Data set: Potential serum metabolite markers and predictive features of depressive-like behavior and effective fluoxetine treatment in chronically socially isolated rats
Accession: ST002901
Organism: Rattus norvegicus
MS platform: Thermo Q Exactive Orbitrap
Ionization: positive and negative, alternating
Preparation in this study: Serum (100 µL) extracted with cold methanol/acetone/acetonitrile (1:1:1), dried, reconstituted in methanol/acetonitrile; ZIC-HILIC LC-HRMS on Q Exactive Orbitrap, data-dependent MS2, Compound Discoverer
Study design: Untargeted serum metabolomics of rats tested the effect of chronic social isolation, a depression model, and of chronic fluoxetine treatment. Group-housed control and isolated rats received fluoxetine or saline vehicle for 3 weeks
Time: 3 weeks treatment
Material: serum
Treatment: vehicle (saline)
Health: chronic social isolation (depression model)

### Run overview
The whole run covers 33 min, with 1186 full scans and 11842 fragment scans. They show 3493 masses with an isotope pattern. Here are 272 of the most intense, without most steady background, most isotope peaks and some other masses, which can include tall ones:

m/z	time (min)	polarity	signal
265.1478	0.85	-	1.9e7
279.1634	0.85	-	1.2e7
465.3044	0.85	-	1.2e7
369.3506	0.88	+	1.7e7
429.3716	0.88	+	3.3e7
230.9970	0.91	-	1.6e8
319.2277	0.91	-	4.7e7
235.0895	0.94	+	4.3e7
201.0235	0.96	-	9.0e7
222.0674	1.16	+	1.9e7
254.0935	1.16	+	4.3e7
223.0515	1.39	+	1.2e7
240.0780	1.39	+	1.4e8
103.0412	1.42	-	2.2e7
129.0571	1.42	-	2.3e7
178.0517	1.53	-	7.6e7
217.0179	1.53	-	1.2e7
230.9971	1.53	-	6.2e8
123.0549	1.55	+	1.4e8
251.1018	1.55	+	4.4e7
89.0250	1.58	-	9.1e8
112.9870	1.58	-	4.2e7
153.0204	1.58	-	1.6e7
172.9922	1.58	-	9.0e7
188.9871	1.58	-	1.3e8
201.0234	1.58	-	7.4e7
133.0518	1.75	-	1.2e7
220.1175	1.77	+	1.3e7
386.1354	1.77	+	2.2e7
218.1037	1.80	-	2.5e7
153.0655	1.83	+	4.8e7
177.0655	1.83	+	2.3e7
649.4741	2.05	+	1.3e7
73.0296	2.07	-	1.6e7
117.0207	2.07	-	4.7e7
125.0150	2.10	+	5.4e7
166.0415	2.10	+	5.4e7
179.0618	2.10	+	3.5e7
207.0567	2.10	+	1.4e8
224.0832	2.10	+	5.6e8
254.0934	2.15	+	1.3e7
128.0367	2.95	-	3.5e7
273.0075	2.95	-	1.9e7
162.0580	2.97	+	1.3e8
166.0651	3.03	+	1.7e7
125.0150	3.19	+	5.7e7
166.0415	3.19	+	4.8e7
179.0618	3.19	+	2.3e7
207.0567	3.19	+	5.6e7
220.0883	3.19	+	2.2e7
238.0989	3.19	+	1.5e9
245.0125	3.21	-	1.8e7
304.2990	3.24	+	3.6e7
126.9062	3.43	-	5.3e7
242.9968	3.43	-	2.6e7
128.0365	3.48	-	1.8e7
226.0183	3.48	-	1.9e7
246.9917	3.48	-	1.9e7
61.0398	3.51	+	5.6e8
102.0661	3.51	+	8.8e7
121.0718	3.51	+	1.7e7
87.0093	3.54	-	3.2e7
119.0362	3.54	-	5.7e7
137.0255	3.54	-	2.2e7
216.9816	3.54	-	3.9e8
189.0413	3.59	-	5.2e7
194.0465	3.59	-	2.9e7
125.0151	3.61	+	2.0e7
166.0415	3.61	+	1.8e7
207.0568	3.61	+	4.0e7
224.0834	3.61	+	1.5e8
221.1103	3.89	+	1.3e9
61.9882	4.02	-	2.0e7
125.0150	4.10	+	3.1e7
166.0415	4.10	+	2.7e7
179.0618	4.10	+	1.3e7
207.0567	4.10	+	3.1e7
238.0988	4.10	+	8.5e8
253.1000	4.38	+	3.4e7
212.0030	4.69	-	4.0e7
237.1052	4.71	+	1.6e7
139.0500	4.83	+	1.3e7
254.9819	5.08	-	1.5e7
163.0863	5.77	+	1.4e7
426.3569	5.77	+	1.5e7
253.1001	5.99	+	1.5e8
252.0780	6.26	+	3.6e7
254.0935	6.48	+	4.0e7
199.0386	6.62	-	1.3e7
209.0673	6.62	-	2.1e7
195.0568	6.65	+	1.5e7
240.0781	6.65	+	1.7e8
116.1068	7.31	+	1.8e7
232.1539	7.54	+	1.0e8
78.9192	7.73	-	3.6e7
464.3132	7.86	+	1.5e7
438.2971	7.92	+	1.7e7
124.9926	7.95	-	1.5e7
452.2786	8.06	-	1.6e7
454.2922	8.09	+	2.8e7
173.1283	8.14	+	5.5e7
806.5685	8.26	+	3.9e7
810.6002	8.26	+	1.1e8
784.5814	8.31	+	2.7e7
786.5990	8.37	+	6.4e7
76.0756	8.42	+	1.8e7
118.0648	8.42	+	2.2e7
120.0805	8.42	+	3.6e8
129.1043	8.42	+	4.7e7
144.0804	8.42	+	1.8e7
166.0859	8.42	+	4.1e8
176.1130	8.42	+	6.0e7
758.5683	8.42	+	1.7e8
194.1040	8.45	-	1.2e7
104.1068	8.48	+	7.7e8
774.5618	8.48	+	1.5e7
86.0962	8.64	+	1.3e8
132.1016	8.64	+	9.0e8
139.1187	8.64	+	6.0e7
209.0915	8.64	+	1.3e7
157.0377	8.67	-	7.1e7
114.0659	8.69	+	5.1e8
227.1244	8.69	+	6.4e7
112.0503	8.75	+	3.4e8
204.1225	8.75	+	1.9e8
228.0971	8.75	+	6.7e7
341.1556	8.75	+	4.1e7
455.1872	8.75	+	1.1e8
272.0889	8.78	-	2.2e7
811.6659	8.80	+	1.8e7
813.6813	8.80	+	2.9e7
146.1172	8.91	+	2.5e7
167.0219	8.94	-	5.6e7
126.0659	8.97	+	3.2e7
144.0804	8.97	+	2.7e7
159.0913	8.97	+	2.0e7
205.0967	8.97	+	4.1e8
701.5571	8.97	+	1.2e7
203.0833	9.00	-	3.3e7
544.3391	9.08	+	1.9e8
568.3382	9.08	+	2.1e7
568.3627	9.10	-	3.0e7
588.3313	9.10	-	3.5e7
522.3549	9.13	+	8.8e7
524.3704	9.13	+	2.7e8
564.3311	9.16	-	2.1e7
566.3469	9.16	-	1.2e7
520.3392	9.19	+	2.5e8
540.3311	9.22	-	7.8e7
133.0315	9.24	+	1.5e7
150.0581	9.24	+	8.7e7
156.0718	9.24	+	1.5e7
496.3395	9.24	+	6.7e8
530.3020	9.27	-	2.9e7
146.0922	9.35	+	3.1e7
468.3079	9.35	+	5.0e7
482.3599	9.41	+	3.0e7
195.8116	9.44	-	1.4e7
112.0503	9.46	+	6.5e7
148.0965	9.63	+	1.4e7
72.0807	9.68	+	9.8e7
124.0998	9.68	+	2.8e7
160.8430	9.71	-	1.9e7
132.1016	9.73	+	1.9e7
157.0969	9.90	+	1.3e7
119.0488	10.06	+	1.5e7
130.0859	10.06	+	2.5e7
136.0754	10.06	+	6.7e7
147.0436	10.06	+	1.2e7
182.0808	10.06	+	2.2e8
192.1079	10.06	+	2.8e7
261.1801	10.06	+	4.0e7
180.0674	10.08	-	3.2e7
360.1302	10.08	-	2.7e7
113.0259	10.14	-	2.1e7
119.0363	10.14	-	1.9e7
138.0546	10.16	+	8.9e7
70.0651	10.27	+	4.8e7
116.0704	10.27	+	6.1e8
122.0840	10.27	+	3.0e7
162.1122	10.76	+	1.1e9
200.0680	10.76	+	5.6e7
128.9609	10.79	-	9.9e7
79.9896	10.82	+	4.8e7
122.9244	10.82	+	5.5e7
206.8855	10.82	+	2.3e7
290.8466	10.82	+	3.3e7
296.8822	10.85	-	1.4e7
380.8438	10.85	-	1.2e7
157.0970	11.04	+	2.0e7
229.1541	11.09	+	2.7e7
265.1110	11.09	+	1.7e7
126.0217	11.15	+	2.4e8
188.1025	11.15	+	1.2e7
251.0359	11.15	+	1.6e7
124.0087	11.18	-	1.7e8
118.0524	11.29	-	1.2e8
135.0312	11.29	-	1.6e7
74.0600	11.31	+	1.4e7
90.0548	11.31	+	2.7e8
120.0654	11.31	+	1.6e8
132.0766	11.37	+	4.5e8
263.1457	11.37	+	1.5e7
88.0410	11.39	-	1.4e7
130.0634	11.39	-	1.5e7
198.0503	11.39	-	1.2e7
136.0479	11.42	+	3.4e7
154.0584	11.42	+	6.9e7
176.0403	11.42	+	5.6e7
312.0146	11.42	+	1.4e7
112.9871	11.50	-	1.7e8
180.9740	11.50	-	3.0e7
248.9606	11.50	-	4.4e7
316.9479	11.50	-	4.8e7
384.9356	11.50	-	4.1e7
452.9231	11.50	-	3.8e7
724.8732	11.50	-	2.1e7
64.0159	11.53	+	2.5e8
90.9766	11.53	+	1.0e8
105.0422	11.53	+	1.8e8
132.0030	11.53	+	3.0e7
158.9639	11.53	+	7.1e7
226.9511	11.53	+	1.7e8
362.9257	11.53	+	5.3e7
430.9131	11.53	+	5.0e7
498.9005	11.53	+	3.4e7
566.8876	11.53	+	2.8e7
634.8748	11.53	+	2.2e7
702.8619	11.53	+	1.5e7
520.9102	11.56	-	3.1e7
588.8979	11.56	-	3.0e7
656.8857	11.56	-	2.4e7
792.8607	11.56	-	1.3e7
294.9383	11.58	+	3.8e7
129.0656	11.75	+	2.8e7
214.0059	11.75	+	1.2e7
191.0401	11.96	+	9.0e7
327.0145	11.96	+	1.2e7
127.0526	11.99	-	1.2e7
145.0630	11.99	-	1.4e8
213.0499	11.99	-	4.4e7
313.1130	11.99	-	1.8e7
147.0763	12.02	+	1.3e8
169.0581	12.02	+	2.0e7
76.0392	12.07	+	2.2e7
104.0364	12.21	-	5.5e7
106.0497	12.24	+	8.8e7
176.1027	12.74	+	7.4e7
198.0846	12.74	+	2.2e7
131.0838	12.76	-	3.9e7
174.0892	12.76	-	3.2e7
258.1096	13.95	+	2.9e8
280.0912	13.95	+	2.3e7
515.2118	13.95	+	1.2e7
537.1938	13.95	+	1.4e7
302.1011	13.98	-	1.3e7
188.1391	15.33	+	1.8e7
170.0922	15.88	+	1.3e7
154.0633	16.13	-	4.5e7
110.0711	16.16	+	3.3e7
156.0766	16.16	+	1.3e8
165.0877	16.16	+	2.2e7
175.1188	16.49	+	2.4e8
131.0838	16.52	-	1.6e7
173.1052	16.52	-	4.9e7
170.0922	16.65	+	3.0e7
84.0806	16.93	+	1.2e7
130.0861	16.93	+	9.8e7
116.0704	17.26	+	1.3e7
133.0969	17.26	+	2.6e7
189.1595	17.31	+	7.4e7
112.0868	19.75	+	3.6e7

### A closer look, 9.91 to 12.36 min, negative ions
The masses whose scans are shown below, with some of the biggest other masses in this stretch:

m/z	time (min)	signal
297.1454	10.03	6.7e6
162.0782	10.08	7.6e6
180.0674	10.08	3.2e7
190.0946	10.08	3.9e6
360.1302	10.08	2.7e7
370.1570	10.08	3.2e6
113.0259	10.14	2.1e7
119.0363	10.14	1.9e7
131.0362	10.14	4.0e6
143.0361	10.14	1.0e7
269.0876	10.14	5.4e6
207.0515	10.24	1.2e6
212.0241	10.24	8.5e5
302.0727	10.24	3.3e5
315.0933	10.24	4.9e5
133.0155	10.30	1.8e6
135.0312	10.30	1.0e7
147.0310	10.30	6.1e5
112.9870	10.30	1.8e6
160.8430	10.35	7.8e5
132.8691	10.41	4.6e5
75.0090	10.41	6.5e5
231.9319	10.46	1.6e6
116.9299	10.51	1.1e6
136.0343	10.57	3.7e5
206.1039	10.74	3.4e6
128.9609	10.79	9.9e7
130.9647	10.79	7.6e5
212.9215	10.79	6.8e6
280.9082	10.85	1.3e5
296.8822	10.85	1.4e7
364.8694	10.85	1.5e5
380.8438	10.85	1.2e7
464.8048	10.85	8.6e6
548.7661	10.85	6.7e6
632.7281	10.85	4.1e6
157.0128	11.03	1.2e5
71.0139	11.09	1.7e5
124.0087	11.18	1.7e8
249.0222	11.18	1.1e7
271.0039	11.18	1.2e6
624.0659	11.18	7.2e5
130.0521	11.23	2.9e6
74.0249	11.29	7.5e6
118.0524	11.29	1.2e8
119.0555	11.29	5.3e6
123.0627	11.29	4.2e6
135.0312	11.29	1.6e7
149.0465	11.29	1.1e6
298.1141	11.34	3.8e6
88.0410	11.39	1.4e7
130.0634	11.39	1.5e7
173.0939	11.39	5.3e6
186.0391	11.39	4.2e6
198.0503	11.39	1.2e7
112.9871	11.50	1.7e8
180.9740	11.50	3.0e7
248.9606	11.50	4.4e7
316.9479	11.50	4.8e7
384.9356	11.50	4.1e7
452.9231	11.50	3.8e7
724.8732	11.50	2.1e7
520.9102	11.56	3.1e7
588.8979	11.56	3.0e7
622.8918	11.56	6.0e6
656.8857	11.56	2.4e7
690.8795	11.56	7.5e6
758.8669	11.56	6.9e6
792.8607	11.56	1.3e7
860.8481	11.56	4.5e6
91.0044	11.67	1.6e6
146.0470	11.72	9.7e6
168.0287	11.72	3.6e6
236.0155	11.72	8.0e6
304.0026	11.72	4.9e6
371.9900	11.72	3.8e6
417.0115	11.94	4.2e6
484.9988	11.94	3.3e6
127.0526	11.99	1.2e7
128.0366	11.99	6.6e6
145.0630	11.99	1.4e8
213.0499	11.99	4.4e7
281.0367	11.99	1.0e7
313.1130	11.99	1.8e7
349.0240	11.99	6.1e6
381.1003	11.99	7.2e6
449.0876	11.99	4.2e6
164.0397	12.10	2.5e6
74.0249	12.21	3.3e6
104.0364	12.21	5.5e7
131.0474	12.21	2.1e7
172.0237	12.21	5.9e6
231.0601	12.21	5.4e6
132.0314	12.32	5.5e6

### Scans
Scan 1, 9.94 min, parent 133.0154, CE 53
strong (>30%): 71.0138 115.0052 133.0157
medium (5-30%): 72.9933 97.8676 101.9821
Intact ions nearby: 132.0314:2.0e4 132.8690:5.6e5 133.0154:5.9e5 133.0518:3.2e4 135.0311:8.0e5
Neutral losses: H2O to 115.0052. The spectrum may be mixed.

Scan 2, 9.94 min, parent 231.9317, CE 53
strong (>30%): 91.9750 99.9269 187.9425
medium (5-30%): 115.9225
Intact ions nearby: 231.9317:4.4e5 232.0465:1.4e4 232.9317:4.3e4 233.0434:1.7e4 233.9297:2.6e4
Likely inorganic or metal-containing ion. (p = 0.65)

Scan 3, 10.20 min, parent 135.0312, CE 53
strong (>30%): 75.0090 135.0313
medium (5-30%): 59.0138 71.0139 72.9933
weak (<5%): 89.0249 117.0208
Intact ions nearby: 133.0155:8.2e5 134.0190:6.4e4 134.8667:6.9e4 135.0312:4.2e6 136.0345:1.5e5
No annotation.

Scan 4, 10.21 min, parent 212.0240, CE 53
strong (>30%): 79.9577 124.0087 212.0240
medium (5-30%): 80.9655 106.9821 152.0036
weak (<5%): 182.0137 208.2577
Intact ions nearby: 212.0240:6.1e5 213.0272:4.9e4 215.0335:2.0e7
Reads as calcium adduct ion (CaC7H10NO4-). (p = 0.61)

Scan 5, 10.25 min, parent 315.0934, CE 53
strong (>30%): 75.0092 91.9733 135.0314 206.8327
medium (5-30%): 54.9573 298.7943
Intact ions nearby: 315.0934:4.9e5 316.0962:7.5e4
Tentative composition C10H19O11-. Another ion of the same compound would help confirm this. Some main peaks are unassigned, so the spectrum may be mixed.

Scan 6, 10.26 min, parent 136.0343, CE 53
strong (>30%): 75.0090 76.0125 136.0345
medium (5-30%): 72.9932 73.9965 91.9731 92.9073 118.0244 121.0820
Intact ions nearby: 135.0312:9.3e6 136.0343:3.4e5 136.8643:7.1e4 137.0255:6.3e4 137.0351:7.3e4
Neutral losses: H2O to 118.0244.

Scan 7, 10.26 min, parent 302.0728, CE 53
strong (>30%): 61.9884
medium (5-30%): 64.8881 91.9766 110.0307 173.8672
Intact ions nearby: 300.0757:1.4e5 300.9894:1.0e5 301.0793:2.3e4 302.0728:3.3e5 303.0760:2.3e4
Candidate ion formulas, none certain: C8H16NO11- 0.23.

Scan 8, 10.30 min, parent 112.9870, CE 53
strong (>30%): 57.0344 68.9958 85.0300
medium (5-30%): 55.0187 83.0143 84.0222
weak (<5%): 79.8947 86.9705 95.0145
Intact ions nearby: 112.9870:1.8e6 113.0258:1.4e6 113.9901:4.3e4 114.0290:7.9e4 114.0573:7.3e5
Not annotated.

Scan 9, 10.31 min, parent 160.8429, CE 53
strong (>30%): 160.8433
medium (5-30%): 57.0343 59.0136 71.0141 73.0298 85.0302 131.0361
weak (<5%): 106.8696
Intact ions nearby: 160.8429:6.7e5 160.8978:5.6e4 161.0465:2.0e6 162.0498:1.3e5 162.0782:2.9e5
No confident match or formula. The spectrum may be mixed.

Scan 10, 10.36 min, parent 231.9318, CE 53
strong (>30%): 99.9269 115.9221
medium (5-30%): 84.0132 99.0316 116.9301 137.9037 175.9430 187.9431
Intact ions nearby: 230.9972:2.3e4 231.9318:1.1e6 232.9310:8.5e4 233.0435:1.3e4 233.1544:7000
Likely inorganic or metal-containing ion. (p = 0.80)

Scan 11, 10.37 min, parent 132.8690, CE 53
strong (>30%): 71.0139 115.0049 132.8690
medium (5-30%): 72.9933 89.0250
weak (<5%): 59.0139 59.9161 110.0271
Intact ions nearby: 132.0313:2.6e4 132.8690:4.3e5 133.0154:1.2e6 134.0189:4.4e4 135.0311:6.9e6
No annotation. The spectrum may be mixed.

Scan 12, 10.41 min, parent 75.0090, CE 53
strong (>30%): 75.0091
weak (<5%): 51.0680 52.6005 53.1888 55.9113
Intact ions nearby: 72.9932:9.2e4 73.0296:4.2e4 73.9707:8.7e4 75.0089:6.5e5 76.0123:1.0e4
Ion formula C2H3O3-; adduct and structure open. A better scan would help confirm this.

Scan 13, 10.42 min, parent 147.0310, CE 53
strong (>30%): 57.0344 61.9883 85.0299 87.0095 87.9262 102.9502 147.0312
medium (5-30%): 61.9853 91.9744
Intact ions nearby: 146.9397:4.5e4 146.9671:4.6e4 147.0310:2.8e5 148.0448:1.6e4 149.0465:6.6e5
Neutral losses: C2H4O2 to 87.0095.

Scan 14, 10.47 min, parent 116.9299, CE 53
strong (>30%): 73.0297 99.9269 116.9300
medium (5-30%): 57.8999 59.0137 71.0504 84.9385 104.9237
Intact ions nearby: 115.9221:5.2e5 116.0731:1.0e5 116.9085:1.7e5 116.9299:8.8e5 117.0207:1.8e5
Not annotated.

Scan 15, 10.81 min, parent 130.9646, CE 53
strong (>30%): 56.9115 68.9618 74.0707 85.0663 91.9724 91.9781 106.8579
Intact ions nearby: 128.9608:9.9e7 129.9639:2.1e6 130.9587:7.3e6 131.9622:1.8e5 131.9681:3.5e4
Likely inorganic or metal-containing ion. (p = 0.65) The spectrum may be mixed.

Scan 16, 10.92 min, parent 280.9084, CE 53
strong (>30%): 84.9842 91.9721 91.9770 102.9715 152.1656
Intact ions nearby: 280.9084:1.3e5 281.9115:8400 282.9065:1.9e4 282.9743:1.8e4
Likely inorganic or metal-containing ion. (p = 0.65)

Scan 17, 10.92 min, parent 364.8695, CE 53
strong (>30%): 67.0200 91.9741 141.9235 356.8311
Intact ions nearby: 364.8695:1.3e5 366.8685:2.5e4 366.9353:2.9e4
Likely inorganic or metal-containing ion. (p = 0.65)

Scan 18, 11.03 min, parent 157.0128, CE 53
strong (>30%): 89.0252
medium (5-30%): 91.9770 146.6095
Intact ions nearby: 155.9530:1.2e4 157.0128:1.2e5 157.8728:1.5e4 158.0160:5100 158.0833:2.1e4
Tentative composition C5H2N4NaO-. Another ion of the same compound would help confirm this. Some main peaks are unassigned, so the spectrum may be mixed.

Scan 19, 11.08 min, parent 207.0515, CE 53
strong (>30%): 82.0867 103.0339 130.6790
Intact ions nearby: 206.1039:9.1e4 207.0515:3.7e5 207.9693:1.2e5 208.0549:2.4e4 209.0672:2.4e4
Tentative composition C7H11O7-. A better scan would help confirm this. Some main peaks are unassigned, so the spectrum may be mixed.

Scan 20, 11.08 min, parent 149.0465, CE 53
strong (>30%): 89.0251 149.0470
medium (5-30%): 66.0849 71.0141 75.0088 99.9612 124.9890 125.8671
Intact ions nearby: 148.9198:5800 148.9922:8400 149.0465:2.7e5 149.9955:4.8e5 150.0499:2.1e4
Neutral losses: C2H4O2 to 89.0251.

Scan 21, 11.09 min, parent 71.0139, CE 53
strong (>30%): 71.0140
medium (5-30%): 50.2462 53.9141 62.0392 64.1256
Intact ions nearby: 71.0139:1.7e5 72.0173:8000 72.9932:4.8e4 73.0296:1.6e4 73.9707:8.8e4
Tentative composition C3H3O2-. May be an in-source fragment.

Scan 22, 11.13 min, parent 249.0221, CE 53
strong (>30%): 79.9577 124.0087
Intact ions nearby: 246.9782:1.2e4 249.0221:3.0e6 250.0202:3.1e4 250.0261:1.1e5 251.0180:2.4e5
Ion formula C4H13N2O6S2-; adduct and structure open. (p = 0.95). Likely class: Organic sulfonic acids and derivatives.
Peaks: 124.0087: C2H6NO3S-

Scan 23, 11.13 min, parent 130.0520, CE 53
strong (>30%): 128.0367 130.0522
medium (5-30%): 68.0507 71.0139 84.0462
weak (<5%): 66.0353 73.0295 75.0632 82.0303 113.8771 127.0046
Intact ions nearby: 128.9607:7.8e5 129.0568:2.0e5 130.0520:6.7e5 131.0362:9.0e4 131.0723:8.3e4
Neutral losses: CH2O2 to 84.0462.

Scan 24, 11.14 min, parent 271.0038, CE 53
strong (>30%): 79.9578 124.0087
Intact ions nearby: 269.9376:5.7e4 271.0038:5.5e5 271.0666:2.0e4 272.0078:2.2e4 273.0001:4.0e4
Tentative composition C12H8NaO4S-. Another ion of the same compound would help confirm this. (p = 0.86)

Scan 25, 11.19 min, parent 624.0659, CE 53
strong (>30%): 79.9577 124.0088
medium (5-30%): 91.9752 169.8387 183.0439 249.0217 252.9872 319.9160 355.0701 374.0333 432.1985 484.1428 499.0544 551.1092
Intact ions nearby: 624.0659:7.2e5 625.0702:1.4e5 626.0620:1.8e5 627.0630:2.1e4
Candidate ion formulas, none certain: C17H28N3O16P2S- 0.36.

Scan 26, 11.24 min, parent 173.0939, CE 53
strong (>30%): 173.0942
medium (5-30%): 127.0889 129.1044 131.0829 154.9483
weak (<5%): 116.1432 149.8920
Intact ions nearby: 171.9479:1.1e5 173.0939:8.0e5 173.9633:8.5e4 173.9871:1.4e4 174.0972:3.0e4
Tentative composition C7H13N2O3-. (p = 0.90).
Peaks: 173.0942: C7H13N2O3- precursor; 131.0829: C5H11N2O2- loss of C2H2O; 129.1044: C6H13N2O- loss of CO2; 127.0889: C6H11N2O- loss of CH2O2

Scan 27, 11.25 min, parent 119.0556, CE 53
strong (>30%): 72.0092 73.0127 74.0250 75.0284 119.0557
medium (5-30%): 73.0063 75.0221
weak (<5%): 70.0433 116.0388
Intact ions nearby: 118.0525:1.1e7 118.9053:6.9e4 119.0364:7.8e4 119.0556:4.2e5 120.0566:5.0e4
Unknown.

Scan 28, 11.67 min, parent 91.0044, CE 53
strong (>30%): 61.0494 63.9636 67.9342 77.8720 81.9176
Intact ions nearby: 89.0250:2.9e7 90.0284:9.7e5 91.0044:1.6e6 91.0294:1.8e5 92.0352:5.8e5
Likely inorganic or metal-containing ion. (p = 0.65)

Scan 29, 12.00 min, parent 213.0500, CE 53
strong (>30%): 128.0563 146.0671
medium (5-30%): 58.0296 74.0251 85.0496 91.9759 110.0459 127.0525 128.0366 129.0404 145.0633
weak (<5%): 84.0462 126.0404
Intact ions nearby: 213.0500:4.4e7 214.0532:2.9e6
No confident match or formula.

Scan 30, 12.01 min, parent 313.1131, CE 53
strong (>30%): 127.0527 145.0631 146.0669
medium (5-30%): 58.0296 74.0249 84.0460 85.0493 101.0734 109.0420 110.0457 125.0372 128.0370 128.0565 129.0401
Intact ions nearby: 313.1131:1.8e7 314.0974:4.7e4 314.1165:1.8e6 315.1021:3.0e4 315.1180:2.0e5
Tentative composition C10H18N4NaO6-. Another ion of the same compound would help confirm this. (p = 0.78).
Peaks: 110.0457: C2H8NO4-; 109.0420: C5H5N2O-; 84.0460: C4H6NO-; 74.0249: C2H4NO2-; 58.0296: C2H4NO-

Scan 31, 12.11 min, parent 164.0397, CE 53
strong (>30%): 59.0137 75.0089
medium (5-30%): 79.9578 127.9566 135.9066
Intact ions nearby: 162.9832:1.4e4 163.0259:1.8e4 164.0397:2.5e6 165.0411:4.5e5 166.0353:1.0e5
No annotation.

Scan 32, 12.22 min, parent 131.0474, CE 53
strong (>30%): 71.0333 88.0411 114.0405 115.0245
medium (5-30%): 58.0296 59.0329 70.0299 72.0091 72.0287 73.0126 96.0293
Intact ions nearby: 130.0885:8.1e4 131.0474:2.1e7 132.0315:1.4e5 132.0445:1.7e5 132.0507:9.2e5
Neutral losses: HNCO to 88.0411.

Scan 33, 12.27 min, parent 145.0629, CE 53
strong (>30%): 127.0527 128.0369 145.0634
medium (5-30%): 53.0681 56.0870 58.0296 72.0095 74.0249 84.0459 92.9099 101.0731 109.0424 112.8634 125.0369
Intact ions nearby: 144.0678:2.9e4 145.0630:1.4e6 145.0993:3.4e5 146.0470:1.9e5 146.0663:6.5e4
Ion C5H9N2O3-, likely [M-H]- of C5H10N2O3; structure open. (p = 0.89).
Peaks: 145.0634: C5H9N2O3- precursor; 127.0527: C5H7N2O2- loss of H2O; 101.0731: C4H9N2O- loss of CO2; 84.0459: C4H6NO- loss of CH3NO2; 74.0249: C2H4NO2- loss of C3H5NO; 72.0095: C2H2NO2- loss of C3H7NO; 58.0296: C2H4NO- loss of C3H5NO2
Ranked candidates for C5H10N2O3 [M-H]-: Glutamine, NC(=O)CCC(N)C(=O)O (0.15); Ala-gly, CC(N)C(=O)NCC(=O)O (0.05); none of these (0.80)

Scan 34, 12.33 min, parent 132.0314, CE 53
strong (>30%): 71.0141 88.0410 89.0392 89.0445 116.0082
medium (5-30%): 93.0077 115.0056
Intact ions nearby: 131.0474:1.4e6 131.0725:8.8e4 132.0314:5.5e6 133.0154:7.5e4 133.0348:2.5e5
Tentative composition C4H6NO4-. Some main peaks are unassigned, so the spectrum may be mixed.

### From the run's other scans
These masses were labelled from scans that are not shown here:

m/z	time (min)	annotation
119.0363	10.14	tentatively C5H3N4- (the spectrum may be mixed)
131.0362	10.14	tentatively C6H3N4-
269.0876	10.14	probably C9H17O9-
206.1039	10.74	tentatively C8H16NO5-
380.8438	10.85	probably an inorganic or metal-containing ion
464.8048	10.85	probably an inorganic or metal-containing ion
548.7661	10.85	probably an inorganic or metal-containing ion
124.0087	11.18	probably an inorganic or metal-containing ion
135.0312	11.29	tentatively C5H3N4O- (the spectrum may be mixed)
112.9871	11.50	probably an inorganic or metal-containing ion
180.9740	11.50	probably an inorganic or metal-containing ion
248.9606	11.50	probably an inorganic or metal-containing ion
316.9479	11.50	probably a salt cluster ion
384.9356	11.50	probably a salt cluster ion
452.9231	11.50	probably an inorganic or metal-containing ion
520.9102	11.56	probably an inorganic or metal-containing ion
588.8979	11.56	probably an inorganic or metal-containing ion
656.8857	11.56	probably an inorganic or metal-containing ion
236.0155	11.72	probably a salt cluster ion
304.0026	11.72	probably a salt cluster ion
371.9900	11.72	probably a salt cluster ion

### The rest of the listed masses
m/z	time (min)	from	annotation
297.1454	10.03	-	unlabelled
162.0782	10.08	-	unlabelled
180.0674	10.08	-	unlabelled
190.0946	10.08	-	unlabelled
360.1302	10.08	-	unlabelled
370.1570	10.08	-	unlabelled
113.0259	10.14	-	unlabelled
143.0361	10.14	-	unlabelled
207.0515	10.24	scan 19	tentatively C7H11O7- (the spectrum may be mixed)
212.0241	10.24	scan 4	probably a calcium adduct ion
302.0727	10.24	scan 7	unlabelled
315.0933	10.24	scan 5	tentatively C10H19O11- (the spectrum may be mixed)
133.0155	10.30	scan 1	unlabelled
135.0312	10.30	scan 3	unlabelled
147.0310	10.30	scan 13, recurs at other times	unlabelled (perhaps background, or a peak's tail)
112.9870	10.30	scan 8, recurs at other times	unlabelled (perhaps background, or a peak's tail)
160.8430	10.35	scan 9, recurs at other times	unlabelled (perhaps background, or a peak's tail)
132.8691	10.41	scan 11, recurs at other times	unlabelled (perhaps background, or a peak's tail)
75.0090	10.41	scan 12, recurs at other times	probably C2H3O3- (perhaps background, or a peak's tail)
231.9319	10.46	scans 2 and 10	probably an inorganic or metal-containing ion
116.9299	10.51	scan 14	unlabelled
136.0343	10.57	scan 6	unlabelled
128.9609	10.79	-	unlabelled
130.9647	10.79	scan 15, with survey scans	probably an isotope peak of 128.9609
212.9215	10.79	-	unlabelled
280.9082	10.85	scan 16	probably an inorganic or metal-containing ion
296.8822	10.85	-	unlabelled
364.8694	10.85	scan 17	probably an inorganic or metal-containing ion
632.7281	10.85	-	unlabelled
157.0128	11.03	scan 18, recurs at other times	tentatively C5H2N4NaO- (the spectrum may be mixed) (perhaps background, or a peak's tail)
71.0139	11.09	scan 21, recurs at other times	tentatively C3H3O2- (perhaps background, or a peak's tail)
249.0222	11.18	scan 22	C4H13N2O6S2-
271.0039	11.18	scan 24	tentatively C12H8NaO4S-
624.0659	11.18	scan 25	unlabelled
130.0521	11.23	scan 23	unlabelled
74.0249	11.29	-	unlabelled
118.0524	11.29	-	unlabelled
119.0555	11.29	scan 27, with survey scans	probably an isotope peak of 118.0524
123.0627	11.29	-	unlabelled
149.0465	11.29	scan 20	unlabelled
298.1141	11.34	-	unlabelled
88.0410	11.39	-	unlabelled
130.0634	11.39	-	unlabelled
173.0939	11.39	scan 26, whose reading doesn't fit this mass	unlabelled
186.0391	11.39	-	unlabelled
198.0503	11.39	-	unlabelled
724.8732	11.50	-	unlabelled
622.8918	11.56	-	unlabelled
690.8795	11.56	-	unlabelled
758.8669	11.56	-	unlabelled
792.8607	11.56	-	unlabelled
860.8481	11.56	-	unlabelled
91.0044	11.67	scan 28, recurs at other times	probably an inorganic or metal-containing ion (perhaps background, or a peak's tail)
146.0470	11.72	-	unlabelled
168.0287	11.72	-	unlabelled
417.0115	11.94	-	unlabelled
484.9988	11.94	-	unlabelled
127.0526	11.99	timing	probably an in-source fragment of the molecule that gives 313.1130 (tentatively C10H18N4NaO6-)
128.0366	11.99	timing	probably an in-source fragment of the molecule that gives 313.1130 (tentatively C10H18N4NaO6-)
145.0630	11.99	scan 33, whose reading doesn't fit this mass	unlabelled
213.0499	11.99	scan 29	unlabelled
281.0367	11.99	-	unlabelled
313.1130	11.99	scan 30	tentatively C10H18N4NaO6-
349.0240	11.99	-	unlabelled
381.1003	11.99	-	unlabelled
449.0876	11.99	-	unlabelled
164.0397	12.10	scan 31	unlabelled
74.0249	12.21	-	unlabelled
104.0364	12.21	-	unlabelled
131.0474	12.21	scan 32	unlabelled
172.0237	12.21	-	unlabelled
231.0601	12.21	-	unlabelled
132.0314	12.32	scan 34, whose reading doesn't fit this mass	unlabelled